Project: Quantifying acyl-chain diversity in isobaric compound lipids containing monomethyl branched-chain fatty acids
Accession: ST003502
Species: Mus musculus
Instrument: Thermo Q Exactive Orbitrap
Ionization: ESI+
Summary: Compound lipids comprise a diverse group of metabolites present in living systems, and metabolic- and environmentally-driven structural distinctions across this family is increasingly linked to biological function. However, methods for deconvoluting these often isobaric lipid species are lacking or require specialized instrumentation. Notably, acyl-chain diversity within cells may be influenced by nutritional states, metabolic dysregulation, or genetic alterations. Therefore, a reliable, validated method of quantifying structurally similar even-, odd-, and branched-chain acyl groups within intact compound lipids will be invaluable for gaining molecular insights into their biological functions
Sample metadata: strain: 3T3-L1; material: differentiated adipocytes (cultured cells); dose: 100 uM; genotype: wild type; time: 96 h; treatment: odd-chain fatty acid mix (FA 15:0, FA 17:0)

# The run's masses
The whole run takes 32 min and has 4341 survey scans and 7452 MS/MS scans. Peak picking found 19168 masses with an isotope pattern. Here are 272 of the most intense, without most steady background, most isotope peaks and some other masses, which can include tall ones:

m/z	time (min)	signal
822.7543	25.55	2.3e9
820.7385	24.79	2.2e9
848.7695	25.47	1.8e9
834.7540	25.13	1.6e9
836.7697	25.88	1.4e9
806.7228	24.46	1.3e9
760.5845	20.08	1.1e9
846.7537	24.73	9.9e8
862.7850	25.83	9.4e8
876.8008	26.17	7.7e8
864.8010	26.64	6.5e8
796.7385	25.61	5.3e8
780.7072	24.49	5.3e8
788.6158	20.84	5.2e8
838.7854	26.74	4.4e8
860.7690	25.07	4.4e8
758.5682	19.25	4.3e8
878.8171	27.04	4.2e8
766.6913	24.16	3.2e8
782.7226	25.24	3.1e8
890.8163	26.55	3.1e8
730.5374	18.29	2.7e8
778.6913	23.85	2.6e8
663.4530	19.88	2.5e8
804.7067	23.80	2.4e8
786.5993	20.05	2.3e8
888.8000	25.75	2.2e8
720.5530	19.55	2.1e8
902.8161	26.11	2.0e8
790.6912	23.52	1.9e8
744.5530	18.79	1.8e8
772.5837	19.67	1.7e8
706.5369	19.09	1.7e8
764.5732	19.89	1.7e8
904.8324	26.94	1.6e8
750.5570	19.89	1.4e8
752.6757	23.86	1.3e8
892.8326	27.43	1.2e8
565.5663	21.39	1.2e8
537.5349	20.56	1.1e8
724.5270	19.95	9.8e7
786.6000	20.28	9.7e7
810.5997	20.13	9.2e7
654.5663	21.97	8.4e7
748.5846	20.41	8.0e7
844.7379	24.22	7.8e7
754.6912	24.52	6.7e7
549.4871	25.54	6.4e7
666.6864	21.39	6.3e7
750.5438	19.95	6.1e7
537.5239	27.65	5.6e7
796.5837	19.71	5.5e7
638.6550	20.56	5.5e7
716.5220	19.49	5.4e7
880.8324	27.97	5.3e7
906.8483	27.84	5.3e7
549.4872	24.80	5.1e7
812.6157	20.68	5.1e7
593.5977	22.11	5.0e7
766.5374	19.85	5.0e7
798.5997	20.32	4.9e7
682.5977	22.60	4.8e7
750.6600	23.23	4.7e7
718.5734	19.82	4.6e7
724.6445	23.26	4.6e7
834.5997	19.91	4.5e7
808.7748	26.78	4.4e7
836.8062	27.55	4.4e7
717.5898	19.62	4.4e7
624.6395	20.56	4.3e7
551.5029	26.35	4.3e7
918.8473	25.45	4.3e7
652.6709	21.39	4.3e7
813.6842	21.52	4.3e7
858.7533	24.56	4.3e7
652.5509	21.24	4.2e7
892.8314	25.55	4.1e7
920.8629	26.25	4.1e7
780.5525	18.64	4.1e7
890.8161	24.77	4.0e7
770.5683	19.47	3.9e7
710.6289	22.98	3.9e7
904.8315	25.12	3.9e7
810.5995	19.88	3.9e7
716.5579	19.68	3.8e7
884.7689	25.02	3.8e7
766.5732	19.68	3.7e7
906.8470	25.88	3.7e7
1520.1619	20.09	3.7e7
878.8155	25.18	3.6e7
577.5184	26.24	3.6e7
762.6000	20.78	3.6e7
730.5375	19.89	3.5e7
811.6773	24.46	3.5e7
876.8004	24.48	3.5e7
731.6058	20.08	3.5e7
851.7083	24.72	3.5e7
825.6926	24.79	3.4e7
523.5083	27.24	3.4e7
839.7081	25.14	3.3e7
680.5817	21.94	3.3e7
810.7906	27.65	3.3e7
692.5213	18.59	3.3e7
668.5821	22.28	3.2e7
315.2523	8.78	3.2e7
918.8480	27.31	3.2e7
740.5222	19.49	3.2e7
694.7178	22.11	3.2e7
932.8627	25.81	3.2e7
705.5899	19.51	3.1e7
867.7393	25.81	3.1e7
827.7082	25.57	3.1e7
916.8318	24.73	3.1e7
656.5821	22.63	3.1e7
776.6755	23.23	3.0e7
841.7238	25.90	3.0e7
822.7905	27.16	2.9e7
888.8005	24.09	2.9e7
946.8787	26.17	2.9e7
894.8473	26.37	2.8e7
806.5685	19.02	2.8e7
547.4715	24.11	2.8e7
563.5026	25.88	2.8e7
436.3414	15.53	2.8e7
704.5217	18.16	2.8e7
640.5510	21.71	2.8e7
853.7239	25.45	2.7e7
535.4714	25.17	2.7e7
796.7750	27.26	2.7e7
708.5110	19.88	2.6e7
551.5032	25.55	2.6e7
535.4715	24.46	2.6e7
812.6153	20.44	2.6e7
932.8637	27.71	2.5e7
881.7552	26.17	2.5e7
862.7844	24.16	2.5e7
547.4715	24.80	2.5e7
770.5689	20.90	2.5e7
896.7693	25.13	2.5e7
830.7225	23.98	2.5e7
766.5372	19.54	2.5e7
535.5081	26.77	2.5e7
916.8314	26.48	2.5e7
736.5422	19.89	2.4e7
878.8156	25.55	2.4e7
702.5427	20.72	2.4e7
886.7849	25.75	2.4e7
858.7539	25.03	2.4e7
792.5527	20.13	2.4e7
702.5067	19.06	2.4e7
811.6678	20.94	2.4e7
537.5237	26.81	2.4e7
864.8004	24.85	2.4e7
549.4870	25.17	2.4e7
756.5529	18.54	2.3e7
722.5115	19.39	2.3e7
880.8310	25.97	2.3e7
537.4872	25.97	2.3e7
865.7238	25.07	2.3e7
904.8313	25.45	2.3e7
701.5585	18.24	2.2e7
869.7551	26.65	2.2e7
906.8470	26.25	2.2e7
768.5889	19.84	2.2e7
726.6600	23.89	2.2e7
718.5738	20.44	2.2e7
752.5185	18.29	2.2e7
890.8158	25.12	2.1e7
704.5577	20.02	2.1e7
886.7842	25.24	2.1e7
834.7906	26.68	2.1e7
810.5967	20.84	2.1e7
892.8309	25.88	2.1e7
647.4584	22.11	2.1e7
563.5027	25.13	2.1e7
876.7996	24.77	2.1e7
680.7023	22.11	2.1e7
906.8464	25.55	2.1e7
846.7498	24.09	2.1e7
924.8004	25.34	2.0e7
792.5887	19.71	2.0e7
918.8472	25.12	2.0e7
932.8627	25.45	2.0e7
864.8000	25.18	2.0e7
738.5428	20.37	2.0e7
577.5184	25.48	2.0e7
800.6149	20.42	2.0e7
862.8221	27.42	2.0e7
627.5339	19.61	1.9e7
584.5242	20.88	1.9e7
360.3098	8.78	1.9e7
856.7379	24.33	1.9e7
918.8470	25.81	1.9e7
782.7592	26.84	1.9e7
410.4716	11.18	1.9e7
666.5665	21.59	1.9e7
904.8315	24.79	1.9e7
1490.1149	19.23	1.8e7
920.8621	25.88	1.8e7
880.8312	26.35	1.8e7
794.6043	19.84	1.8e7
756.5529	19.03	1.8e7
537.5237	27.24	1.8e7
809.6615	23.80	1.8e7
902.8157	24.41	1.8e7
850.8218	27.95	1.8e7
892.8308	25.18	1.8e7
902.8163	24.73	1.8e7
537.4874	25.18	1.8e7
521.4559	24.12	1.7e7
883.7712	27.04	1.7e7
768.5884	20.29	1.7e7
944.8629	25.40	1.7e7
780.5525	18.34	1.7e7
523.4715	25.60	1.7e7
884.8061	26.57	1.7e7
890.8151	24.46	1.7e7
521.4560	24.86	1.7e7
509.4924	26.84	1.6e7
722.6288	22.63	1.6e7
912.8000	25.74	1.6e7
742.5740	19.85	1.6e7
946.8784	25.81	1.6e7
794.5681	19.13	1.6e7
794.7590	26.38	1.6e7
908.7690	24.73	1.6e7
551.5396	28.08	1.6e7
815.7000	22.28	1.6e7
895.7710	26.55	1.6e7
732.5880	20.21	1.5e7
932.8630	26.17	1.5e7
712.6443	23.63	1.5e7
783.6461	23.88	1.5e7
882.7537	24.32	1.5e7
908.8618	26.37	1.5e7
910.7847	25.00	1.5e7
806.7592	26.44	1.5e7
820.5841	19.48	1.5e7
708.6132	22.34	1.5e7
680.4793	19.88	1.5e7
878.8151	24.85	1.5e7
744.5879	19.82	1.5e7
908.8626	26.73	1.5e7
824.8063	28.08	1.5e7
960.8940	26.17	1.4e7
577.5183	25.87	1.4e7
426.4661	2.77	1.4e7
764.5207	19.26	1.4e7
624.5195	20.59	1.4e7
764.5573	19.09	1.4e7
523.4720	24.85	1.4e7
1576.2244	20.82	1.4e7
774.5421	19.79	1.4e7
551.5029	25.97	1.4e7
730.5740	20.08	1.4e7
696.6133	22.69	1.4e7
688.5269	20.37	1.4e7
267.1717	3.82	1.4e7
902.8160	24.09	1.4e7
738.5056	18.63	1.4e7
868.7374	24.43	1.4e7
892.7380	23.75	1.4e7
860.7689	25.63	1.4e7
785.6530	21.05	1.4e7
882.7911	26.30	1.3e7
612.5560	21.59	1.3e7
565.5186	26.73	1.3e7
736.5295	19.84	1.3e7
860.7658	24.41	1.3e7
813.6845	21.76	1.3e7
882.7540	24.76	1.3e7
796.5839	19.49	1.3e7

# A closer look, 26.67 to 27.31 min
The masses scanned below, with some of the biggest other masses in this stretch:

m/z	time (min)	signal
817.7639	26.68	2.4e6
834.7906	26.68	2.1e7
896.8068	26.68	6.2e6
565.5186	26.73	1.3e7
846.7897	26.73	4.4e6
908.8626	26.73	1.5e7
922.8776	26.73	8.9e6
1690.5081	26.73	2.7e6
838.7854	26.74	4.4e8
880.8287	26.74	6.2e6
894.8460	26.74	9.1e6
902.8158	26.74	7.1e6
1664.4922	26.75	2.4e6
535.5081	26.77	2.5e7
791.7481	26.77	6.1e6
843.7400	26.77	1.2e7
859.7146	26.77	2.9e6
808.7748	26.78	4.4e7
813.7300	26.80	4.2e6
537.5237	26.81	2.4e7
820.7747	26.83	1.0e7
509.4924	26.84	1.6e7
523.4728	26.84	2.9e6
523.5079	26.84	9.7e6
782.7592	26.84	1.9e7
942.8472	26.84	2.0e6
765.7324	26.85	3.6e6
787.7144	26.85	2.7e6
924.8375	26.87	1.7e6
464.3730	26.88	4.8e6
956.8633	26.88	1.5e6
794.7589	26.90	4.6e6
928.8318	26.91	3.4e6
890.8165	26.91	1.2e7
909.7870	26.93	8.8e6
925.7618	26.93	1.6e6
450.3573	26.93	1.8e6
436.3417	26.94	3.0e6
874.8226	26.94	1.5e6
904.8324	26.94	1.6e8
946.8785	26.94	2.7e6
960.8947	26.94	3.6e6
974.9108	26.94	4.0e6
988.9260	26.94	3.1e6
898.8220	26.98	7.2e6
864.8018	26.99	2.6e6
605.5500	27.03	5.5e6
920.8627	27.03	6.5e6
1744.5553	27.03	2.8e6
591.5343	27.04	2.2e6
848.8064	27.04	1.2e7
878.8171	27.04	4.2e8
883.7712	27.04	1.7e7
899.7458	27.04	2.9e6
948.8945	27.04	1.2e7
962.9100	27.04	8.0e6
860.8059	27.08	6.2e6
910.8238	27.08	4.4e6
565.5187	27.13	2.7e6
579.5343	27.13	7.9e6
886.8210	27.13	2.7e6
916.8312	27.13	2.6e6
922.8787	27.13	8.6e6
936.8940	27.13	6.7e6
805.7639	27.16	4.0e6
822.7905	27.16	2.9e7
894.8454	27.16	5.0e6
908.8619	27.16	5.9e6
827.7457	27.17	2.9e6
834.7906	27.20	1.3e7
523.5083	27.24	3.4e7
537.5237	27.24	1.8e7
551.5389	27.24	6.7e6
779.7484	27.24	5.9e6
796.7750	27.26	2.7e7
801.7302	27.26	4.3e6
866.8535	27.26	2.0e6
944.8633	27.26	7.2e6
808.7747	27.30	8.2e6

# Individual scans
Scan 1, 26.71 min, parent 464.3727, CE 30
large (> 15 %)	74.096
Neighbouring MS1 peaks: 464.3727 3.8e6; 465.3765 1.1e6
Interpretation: Tentative composition C28H50NO4+.
Peak formulas, by exact mass:
  74.096 C4H12N+

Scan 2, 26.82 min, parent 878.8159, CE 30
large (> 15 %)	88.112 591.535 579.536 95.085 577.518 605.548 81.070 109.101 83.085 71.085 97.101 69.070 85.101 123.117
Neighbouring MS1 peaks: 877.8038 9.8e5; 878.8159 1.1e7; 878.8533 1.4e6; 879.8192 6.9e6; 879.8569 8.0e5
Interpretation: Ion formula C55H108NO6+; adduct and structure open. Class: Glycerolipids.
Peak formulas, by exact mass:
  605.548 C39H73O4+
  591.535 C38H71O4+
  577.518 C37H69O4+
  123.117 C9H15+
  109.101 C8H13+
  97.101 C7H13+
  95.085 C7H11+
  85.101 C6H13+
  83.085 C6H11+
  81.070 C6H9+
  71.085 C5H11+
  69.070 C5H9+

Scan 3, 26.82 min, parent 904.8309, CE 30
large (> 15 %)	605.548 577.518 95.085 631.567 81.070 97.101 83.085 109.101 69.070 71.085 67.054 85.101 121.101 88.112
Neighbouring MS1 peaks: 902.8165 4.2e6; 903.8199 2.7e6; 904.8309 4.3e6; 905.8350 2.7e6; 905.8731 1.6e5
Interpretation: Ion formula C57H110NO6+; adduct and structure open. Class: Glycerolipids.
Peak formulas, by exact mass:
  605.548 C39H73O4+
  577.518 C37H69O4+
  121.101 C9H13+
  109.101 C8H13+
  97.101 C7H13+
  95.085 C7H11+
  85.101 C6H13+
  83.085 C6H11+
  81.070 C6H9+
  71.085 C5H11+
  69.070 C5H9+
  67.054 C5H7+

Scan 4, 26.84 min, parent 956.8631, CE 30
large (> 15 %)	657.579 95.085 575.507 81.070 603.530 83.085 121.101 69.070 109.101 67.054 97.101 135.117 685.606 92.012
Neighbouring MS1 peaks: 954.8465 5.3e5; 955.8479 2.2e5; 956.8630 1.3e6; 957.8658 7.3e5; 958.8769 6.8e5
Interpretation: Level 3: TG 58:4 | C61H110O6 | [M+NH4]+. Only the total of carbons and double bonds is known.
Peak formulas, by exact mass:
  657.579 C43H77O4+
  135.117 C10H15+
  121.101 C9H13+
  109.101 C8H13+
  97.101 C7H13+
  95.085 C7H11+
  83.085 C6H11+
  81.070 C6H9+
  69.070 C5H9+
  67.054 C5H7+

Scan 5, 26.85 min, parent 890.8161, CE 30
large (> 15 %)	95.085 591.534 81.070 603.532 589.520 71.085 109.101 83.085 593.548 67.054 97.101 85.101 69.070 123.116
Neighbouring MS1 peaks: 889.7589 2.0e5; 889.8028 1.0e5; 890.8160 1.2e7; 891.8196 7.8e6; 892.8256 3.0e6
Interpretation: Ion formula C56H108NO6+; adduct and structure open. Class: Glycerolipids.
Peak formulas, by exact mass:
  603.532 C39H71O4+
  593.548 C38H73O4+
  591.534 C38H71O4+
  123.116 C9H15+
  109.101 C8H13+
  97.101 C7H13+
  95.085 C7H11+
  85.101 C6H13+
  83.085 C6H11+
  81.070 C6H9+
  71.085 C5H11+
  69.070 C5H9+
  67.054 C5H7+

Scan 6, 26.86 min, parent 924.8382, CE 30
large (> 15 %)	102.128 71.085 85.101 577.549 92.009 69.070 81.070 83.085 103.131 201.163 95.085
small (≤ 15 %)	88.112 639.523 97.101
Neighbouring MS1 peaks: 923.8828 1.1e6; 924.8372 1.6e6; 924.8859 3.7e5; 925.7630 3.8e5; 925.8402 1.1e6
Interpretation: Fragments with one fitting formula: 102.128 C6H16N+, 97.101 C7H13+, 95.085 C7H11+, 88.112 C5H14N+, 85.101 C6H13+, 83.085 C6H11+, 81.070 C6H9+, 71.085 C5H11+, 69.070 C5H9+.

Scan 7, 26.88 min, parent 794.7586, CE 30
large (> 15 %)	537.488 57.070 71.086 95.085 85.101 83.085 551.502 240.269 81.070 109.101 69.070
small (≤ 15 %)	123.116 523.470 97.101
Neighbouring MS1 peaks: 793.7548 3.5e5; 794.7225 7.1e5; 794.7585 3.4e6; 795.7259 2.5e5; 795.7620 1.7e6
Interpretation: Tentative composition C50H100NO5+.
Peak formulas, by exact mass:
  551.502 C35H67O4+
  537.488 C34H65O4+
  523.470 C33H63O4+
  240.269 C16H34N+
  123.116 C9H15+
  109.101 C8H13+
  97.101 C7H13+
  95.085 C7H11+
  85.101 C6H13+
  83.085 C6H11+
  81.070 C6H9+
  71.086 C5H11+
  69.070 C5H9+
  57.070 C4H9+

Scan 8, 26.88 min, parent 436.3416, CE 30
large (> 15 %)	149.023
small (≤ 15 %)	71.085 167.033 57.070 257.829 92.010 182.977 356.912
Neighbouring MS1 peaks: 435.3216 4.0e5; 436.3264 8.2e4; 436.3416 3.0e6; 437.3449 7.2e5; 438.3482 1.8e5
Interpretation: Likely formula C26H42O4 ([M+NH4]+, ion C26H46NO4+). Class: Benzene and substituted derivatives.
Peak formulas, by exact mass:
  167.033 C8H7O4+
  149.023 C8H5O3+
  71.085 C5H11+
  57.070 C4H9+
Ranked candidates for C26H42O4 [M+NH4]+:
  11% Dinonyl phthalate, CCCCCCCCCOC(=O)c1ccccc1C(=O)OCCCCCCCCC
  5% Octyl decyl phthalate, CCCCCCCCCCOC(=O)c1ccccc1C(=O)OCCCCCCCC
  4% 1-O-heptyl 2-O-undecyl benzene-1,2-dicarboxylate, CCCCCCCCCCCOC(=O)c1ccccc1C(=O)OCCCCCCC
  3% bis(2-ethylheptyl) benzene-1,2-dicarboxylate, CCCCCC(CC)COC(=O)c1ccccc1C(=O)OCC(CC)CCCCC
  77% not listed

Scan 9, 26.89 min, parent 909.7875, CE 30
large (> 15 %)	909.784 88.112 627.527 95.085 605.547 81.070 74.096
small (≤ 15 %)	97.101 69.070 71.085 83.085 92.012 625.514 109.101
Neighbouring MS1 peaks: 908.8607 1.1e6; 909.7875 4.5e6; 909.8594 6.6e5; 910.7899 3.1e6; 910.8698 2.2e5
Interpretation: Appears at about the same time as scan 3, and together they fit one molecule, C57H106O6, as [M+NH4]+ there and [M+Na]+ here. That would make the ion C57H106NaO6+.
Peak formulas, by exact mass:
  909.784 C57H106NaO6+ precursor
  625.514 C39H70NaO4+
  109.101 C8H13+
  97.101 C7H13+
  95.085 C7H11+
  83.085 C6H11+
  81.070 C6H9+
  71.085 C5H11+
  69.070 C5H9+

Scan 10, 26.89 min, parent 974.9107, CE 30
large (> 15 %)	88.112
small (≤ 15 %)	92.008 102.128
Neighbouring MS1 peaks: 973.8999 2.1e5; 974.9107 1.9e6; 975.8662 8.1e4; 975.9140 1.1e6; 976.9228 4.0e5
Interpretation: Tentative composition C62H120NO6+.

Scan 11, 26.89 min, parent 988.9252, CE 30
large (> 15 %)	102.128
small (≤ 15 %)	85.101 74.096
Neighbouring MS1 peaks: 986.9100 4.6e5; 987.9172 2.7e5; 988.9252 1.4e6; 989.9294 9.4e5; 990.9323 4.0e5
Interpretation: Tentative composition C63H122NO6+. Class: Glycerolipids.
Peak formulas, by exact mass:
  85.101 C6H13+

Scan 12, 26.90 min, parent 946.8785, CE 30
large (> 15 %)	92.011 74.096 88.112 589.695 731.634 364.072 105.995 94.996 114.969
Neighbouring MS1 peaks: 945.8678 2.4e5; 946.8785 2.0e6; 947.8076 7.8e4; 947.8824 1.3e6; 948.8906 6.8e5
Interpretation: Tentative composition C60H116NO6+.

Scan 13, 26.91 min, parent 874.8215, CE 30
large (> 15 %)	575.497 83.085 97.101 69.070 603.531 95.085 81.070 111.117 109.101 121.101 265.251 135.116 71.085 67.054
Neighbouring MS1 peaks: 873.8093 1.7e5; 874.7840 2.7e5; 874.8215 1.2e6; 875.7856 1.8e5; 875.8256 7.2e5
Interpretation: Tentative composition C56H108NO5+. Another ion of the same compound would help confirm this.
Peak formulas, by exact mass:
  135.116 C10H15+
  121.101 C9H13+
  111.117 C8H15+
  109.101 C8H13+
  97.101 C7H13+
  95.085 C7H11+
  83.085 C6H11+
  81.070 C6H9+
  71.085 C5H11+
  69.070 C5H9+
  67.054 C5H7+

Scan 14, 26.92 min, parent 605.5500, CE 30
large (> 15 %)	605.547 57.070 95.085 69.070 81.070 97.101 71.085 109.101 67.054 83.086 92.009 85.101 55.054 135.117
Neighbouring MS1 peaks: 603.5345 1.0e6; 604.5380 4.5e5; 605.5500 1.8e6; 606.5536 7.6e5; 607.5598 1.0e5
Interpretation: Comes out with scan 2, which has this ion among its fragments, so it may be a piece broken off in the ion source. Without that clue: Ion formula C39H73O4+; adduct and structure open. Class: Glycerolipids.
Peak formulas, by exact mass:
  605.547 C39H73O4+ precursor
  135.117 C10H15+
  109.101 C8H13+
  97.101 C7H13+
  95.085 C7H11+
  85.101 C6H13+
  83.086 C6H11+
  81.070 C6H9+
  71.085 C5H11+
  69.070 C5H9+
  67.054 C5H7+
  57.070 C4H9+
  55.054 C4H7+

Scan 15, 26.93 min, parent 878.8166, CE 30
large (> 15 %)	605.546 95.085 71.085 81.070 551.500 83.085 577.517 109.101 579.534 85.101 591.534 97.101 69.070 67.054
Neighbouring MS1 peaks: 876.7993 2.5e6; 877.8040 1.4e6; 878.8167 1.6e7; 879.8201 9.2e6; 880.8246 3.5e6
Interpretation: triacylglycerol; TG 52:1; C55H104O6; [M+NH4]+. Sum composition; the individual chains are not resolved.
Peak formulas, by exact mass:
  591.534 C38H71O4+
  579.534 C37H71O4+
  577.517 C37H69O4+
  109.101 C8H13+
  97.101 C7H13+
  95.085 C7H11+
  85.101 C6H13+
  83.085 C6H11+
  81.070 C6H9+
  71.085 C5H11+
  69.070 C5H9+
  67.054 C5H7+

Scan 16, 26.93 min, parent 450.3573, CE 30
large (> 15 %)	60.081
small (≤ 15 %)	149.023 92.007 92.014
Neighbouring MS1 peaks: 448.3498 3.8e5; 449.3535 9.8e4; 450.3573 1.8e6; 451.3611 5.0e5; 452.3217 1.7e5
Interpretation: Ion formula C27H48NO4+; adduct and structure open. This scan alone may not settle the call.
Peak formulas, by exact mass:
  149.023 C8H5O3+
  60.081 C3H10N+

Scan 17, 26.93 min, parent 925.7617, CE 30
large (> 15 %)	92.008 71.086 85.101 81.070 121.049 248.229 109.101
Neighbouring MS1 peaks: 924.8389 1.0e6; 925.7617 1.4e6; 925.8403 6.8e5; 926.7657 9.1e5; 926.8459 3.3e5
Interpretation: Comes out with scan 3, and the two masses fit one molecule, C57H106O6, as [M+NH4]+ there and [M+K]+ here. So this ion is probably C57H106KO6+.
Peak formulas, by exact mass:
  121.049 C4H9O4+
  109.101 C8H13+
  85.101 C6H13+
  81.070 C6H9+
  71.086 C5H11+

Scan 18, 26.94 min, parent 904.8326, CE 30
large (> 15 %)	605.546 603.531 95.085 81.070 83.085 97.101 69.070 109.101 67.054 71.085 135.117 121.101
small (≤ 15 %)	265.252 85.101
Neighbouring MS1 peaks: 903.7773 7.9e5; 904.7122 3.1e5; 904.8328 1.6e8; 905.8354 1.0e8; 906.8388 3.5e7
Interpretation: [M+NH4]+ of TG 54:2, C57H106O6 (rule-based lipid annotation). Sum composition; the individual chains are not resolved.
Peak formulas, by exact mass:
  265.252 C18H33O+
  135.117 C10H15+
  121.101 C9H13+
  109.101 C8H13+
  97.101 C7H13+
  95.085 C7H11+
  85.101 C6H13+
  83.085 C6H11+
  81.070 C6H9+
  71.085 C5H11+
  69.070 C5H9+
  67.054 C5H7+

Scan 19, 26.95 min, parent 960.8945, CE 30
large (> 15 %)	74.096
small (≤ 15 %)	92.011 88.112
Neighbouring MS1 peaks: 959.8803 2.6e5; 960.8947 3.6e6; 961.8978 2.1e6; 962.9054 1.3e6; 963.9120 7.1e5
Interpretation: Tentative composition C61H118NO6+. Class: Glycerolipids.

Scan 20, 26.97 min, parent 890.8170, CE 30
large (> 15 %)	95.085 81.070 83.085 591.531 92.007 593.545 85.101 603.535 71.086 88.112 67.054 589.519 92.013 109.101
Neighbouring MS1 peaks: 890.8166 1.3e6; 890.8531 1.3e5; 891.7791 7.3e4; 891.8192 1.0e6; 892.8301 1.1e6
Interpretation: Ion formula C56H108NO6+; adduct and structure open. Class: Glycerolipids.
Peak formulas, by exact mass:
  603.535 C39H71O4+
  591.531 C38H71O4+
  589.519 C38H69O4+
  109.101 C8H13+
  95.085 C7H11+
  85.101 C6H13+
  83.085 C6H11+
  81.070 C6H9+
  71.086 C5H11+
  67.054 C5H7+

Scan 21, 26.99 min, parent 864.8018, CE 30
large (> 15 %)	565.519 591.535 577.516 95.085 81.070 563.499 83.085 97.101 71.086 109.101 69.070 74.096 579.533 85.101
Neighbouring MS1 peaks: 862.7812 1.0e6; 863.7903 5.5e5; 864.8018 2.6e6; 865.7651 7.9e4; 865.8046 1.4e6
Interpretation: Ion formula C54H106NO6+; adduct and structure open. Class: Glycerolipids.
Peak formulas, by exact mass:
  591.535 C38H71O4+
  579.533 C37H71O4+
  577.516 C37H69O4+
  565.519 C36H69O4+
  109.101 C8H13+
  97.101 C7H13+
  95.085 C7H11+
  85.101 C6H13+
  83.085 C6H11+
  81.070 C6H9+
  71.086 C5H11+
  69.070 C5H9+

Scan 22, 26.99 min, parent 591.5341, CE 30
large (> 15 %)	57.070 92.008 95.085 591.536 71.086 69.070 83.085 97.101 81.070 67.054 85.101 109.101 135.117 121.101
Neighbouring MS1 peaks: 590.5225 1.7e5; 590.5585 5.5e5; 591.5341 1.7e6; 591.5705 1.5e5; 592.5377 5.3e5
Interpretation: Likely formula C38H72O5 ([M+H-H2O]+, ion C38H71O4+). Class: Glycerolipids.
Peak formulas, by exact mass:
  591.536 C38H71O4+ precursor
  135.117 C10H15+
  121.101 C9H13+
  109.101 C8H13+
  97.101 C7H13+
  95.085 C7H11+
  85.101 C6H13+
  83.085 C6H11+
  81.070 C6H9+
  71.086 C5H11+
  69.070 C5H9+
  67.054 C5H7+
  57.070 C4H9+

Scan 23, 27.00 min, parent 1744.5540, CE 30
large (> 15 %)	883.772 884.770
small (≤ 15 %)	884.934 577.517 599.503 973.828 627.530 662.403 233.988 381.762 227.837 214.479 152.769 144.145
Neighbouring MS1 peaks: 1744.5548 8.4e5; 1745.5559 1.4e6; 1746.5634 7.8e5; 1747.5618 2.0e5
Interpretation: Comes out with scan 15, and the two masses fit one molecule, C55H104O6, as [M+NH4]+ there and [2M+Na]+ here. So this ion is probably C110H208NaO12+.

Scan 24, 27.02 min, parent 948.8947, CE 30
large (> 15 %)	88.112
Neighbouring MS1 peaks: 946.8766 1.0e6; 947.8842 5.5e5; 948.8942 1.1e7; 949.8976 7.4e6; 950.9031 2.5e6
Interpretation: Tentative composition C60H118NO6+.

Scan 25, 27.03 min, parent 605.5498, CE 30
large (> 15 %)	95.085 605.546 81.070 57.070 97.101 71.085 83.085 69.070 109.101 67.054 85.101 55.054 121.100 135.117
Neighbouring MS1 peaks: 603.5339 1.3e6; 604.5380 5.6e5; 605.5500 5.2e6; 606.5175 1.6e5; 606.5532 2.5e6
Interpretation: This mass peaks at the same time as that of scan 2, which has this ion among its fragments, so it may be a piece formed before the scan. From this scan alone: Ion formula C39H73O4+; adduct and structure open. Class: Glycerolipids.
Peak formulas, by exact mass:
  605.546 C39H73O4+ precursor
  135.117 C10H15+
  121.100 C9H13+
  109.101 C8H13+
  97.101 C7H13+
  95.085 C7H11+
  85.101 C6H13+
  83.085 C6H11+
  81.070 C6H9+
  71.085 C5H11+
  69.070 C5H9+
  67.054 C5H7+
  57.070 C4H9+
  55.054 C4H7+

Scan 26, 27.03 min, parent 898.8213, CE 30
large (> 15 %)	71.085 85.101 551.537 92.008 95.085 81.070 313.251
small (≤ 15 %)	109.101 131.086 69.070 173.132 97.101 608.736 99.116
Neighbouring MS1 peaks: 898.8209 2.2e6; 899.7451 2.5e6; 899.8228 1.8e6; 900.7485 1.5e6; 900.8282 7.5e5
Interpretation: Tentative composition C58H108NO5+. Another ion of the same compound would help confirm this.
Peak formulas, by exact mass:
  551.537 C36H71O3+
  313.251 C22H33O+
  173.132 C13H17+
  131.086 C10H11+
  109.101 C8H13+
  99.116 C7H15+
  97.101 C7H13+
  95.085 C7H11+
  85.101 C6H13+
  81.070 C6H9+
  71.085 C5H11+
  69.070 C5H9+

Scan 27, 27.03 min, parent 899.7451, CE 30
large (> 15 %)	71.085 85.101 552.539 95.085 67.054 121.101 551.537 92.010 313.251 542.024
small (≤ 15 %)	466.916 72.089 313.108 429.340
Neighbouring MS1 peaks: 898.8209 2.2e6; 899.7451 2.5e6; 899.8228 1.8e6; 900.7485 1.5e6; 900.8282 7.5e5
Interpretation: Comes out with scan 15, and together they fit one molecule, C55H104O6, as [M+NH4]+ there and [M+K]+ here. So this ion is probably C55H104KO6+.
Peak formulas, by exact mass:
  551.537 C36H71O3+
  313.251 C22H33O+
  121.101 C9H13+
  95.085 C7H11+
  85.101 C6H13+
  71.085 C5H11+
  67.054 C5H7+

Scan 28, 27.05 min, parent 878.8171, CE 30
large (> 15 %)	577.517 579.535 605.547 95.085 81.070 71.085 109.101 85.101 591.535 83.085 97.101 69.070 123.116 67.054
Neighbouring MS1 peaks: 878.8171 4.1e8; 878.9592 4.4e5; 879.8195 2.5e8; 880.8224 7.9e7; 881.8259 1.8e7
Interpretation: [M+NH4]+ of TG 52:1, C55H104O6 (rule-based lipid annotation). Sum composition; the individual chains are not resolved.
Peak formulas, by exact mass:
  605.547 C39H73O4+
  591.535 C38H71O4+
  577.517 C37H69O4+
  123.116 C9H15+
  109.101 C8H13+
  97.101 C7H13+
  95.085 C7H11+
  85.101 C6H13+
  83.085 C6H11+
  81.070 C6H9+
  71.085 C5H11+
  69.070 C5H9+
  67.054 C5H7+

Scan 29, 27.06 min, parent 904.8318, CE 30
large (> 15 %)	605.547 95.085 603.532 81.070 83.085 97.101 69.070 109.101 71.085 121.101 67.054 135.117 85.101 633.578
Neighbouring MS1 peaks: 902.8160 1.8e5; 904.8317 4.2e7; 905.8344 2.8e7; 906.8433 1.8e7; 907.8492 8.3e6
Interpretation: Level 3: TG 54:2 | C57H106O6 | [M+NH4]+.
Peak formulas, by exact mass:
  633.578 C41H77O4+
  605.547 C39H73O4+
  603.532 C39H71O4+
  135.117 C10H15+
  121.101 C9H13+
  109.101 C8H13+
  97.101 C7H13+
  95.085 C7H11+
  85.101 C6H13+
  83.085 C6H11+
  81.070 C6H9+
  71.085 C5H11+
  69.070 C5H9+
  67.054 C5H7+

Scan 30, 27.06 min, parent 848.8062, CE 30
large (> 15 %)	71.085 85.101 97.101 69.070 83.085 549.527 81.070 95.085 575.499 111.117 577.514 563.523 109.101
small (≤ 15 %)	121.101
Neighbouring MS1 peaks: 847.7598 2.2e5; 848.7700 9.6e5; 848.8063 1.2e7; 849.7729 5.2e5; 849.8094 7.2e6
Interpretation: Ion formula C54H106NO5+; adduct and structure open. Another ion of the same compound would help confirm this.
Peak formulas, by exact mass:
  121.101 C9H13+
  111.117 C8H15+
  109.101 C8H13+
  97.101 C7H13+
  95.085 C7H11+
  85.101 C6H13+
  83.085 C6H11+
  81.070 C6H9+
  71.085 C5H11+
  69.070 C5H9+

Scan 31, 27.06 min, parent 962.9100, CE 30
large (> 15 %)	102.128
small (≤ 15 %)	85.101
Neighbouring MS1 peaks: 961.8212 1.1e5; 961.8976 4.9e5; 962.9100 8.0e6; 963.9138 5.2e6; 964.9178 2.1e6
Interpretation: Tentative composition C61H120NO6+.

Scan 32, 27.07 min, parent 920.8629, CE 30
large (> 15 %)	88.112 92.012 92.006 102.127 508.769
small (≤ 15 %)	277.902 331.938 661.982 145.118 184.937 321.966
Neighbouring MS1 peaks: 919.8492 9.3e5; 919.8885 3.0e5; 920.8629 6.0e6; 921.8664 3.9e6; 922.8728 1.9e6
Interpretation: Ion formula C58H114NO6+; adduct and structure open. Class: Glycerolipids.

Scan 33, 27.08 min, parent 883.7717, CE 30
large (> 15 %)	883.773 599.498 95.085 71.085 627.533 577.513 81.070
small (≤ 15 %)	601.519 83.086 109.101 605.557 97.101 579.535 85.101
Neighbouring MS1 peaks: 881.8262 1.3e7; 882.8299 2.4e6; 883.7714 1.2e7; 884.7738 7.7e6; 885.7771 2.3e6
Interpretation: Comes out with scan 15, and together they fit one molecule, C55H104O6, as [M+NH4]+ there and [M+Na]+ here. The ion is then C55H104NaO6+.
Peak formulas, by exact mass:
  883.773 C55H104NaO6+ precursor
  627.533 C39H72NaO4+
  601.519 C39H69O4+
  599.498 C37H68NaO4+
  579.535 C37H71O4+
  109.101 C8H13+
  97.101 C7H13+
  95.085 C7H11+
  85.101 C6H13+
  83.086 C6H11+
  81.070 C6H9+
  71.085 C5H11+

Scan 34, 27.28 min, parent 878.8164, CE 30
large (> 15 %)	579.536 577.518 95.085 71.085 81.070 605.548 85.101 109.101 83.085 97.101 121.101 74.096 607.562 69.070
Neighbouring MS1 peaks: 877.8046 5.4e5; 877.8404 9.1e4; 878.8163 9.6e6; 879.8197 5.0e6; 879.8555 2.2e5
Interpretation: Ion formula C55H108NO6+; adduct and structure open. Class: Glycerolipids.
Peak formulas, by exact mass:
  605.548 C39H73O4+
  577.518 C37H69O4+
  121.101 C9H13+
  109.101 C8H13+
  97.101 C7H13+
  95.085 C7H11+
  85.101 C6H13+
  83.085 C6H11+
  81.070 C6H9+
  71.085 C5H11+
  69.070 C5H9+

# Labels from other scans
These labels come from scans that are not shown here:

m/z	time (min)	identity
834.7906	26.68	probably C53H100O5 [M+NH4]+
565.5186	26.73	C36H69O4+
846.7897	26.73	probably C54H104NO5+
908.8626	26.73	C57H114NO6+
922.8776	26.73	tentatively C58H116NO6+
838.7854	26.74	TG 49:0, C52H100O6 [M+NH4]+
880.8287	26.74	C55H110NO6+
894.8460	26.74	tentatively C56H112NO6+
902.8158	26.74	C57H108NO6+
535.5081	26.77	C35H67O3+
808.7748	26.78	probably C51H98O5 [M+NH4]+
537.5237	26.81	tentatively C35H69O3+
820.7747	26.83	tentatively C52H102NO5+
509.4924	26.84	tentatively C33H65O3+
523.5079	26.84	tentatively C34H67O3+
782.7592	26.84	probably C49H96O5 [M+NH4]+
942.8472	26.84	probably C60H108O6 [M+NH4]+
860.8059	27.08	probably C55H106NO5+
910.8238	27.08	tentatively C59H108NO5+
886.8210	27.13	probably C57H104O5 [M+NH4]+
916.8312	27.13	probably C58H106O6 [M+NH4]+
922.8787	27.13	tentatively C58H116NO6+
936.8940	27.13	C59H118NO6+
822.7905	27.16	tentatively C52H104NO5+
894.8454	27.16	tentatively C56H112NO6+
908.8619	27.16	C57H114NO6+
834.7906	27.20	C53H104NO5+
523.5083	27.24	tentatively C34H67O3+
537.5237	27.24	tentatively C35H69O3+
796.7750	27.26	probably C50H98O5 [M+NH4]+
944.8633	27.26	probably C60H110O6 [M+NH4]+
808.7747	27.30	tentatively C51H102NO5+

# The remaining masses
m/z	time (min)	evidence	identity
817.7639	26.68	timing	probably [M+H]+ of the molecule that gives 834.7906 (C53H100O5)
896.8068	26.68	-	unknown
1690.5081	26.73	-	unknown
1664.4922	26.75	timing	probably [2M+Na]+ of the molecule that gives 838.7854 (TG 49:0)
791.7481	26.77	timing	probably [M+H]+ of the molecule that gives 808.7748 (C51H98O5)
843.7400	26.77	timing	probably [M+Na]+ of the molecule that gives 838.7854 (TG 49:0)
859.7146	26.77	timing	probably [M+K]+ of the molecule that gives 838.7854 (TG 49:0)
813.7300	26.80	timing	probably [M+Na]+ of the molecule that gives 808.7748 (C51H98O5)
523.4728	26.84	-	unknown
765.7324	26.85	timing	probably [M+H]+ of the molecule that gives 782.7592 (C49H96O5)
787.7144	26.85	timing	probably [M+Na]+ of the molecule that gives 782.7592 (C49H96O5)
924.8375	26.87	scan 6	unknown
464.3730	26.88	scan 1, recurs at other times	tentatively C28H50NO4+ (perhaps background, or a peak's tail)
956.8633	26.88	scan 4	TG 58:4, C61H110O6 [M+NH4]+
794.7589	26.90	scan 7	tentatively C50H100NO5+
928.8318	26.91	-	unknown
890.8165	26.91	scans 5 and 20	C56H108NO6+
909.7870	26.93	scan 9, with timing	probably [M+Na]+ of the molecule that gives 904.8324 (TG 54:2)
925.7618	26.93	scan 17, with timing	probably [M+K]+ of the molecule that gives 904.8324 (TG 54:2)
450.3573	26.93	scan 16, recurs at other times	probably C27H48NO4+ (perhaps background, or a peak's tail)
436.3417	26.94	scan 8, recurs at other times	probably C26H42O4 [M+NH4]+ (perhaps background, or a peak's tail)
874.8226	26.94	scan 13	tentatively C56H108NO5+
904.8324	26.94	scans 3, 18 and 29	TG 54:2, C57H106O6 [M+NH4]+
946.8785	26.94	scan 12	tentatively C60H116NO6+
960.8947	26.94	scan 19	tentatively C61H118NO6+
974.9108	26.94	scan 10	tentatively C62H120NO6+
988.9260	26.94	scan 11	tentatively C63H122NO6+
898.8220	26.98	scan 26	tentatively C58H108NO5+
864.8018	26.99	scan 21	C54H106NO6+
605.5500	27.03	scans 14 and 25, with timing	C39H73O4+, probably an in-source fragment of the molecule that gives 878.8171 (TG 52:1)
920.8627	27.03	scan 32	C58H114NO6+
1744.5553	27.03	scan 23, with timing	probably [2M+Na]+ of the molecule that gives 878.8171 (TG 52:1)
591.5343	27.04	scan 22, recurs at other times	probably C38H72O5 [M+H-H2O]+ (perhaps background, or a peak's tail)
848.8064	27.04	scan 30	probably C54H106NO5+
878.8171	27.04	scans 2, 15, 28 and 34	TG 52:1, C55H104O6 [M+NH4]+
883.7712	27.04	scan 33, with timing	probably [M+Na]+ of the molecule that gives 878.8171 (TG 52:1)
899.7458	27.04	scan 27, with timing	probably [M+K]+ of the molecule that gives 878.8171 (TG 52:1)
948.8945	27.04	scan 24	tentatively C60H118NO6+
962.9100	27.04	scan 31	tentatively C61H120NO6+
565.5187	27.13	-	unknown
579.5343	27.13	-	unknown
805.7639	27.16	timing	probably [M+H]+ of the molecule that gives 822.7905 (tentatively C52H100O5)
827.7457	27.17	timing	probably [M+Na]+ of the molecule that gives 822.7905 (tentatively C52H100O5)
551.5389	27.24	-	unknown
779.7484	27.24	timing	probably [M+H]+ of the molecule that gives 796.7750 (C50H98O5)
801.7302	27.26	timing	probably [M+Na]+ of the molecule that gives 796.7750 (C50H98O5)
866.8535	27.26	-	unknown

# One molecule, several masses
- At 26.68 min, 2 masses probably come from one molecule, C53H100O5: 834.7906 [M+NH4]+ and 817.7639 [M+H]+.
- At 26.74 min, 4 masses probably come from one molecule, TG 49:0 (C52H100O6): 838.7854 [M+NH4]+, 843.7400 [M+Na]+, 859.7146 [M+K]+ and 1664.4922 [2M+Na]+.
- At 26.78 min, 3 masses probably come from one molecule, C51H98O5: 808.7748 [M+NH4]+, 791.7481 [M+H]+ and 813.7300 [M+Na]+.
- At 26.84 min, 3 masses probably come from one molecule, C49H96O5: 782.7592 [M+NH4]+, 765.7324 [M+H]+ and 787.7144 [M+Na]+.
- At 26.94 min, 3 masses probably come from one molecule, TG 54:2 (C57H106O6): 904.8324 [M+NH4]+, 909.7870 [M+Na]+ and 925.7618 [M+K]+.
- At 27.04 min, 5 masses probably come from one molecule, TG 52:1 (C55H104O6): 878.8171 [M+NH4]+, 883.7712 [M+Na]+, 899.7458 [M+K]+, 1744.5553 [2M+Na]+ and 605.5500 fragment.
- At 27.16 min, 3 masses probably come from one molecule, C52H100O5: 822.7905 [M+NH4]+, 805.7639 [M+H]+ and 827.7457 [M+Na]+.
- At 27.26 min, 3 masses probably come from one molecule, C50H98O5: 796.7750 [M+NH4]+, 779.7484 [M+H]+ and 801.7302 [M+Na]+.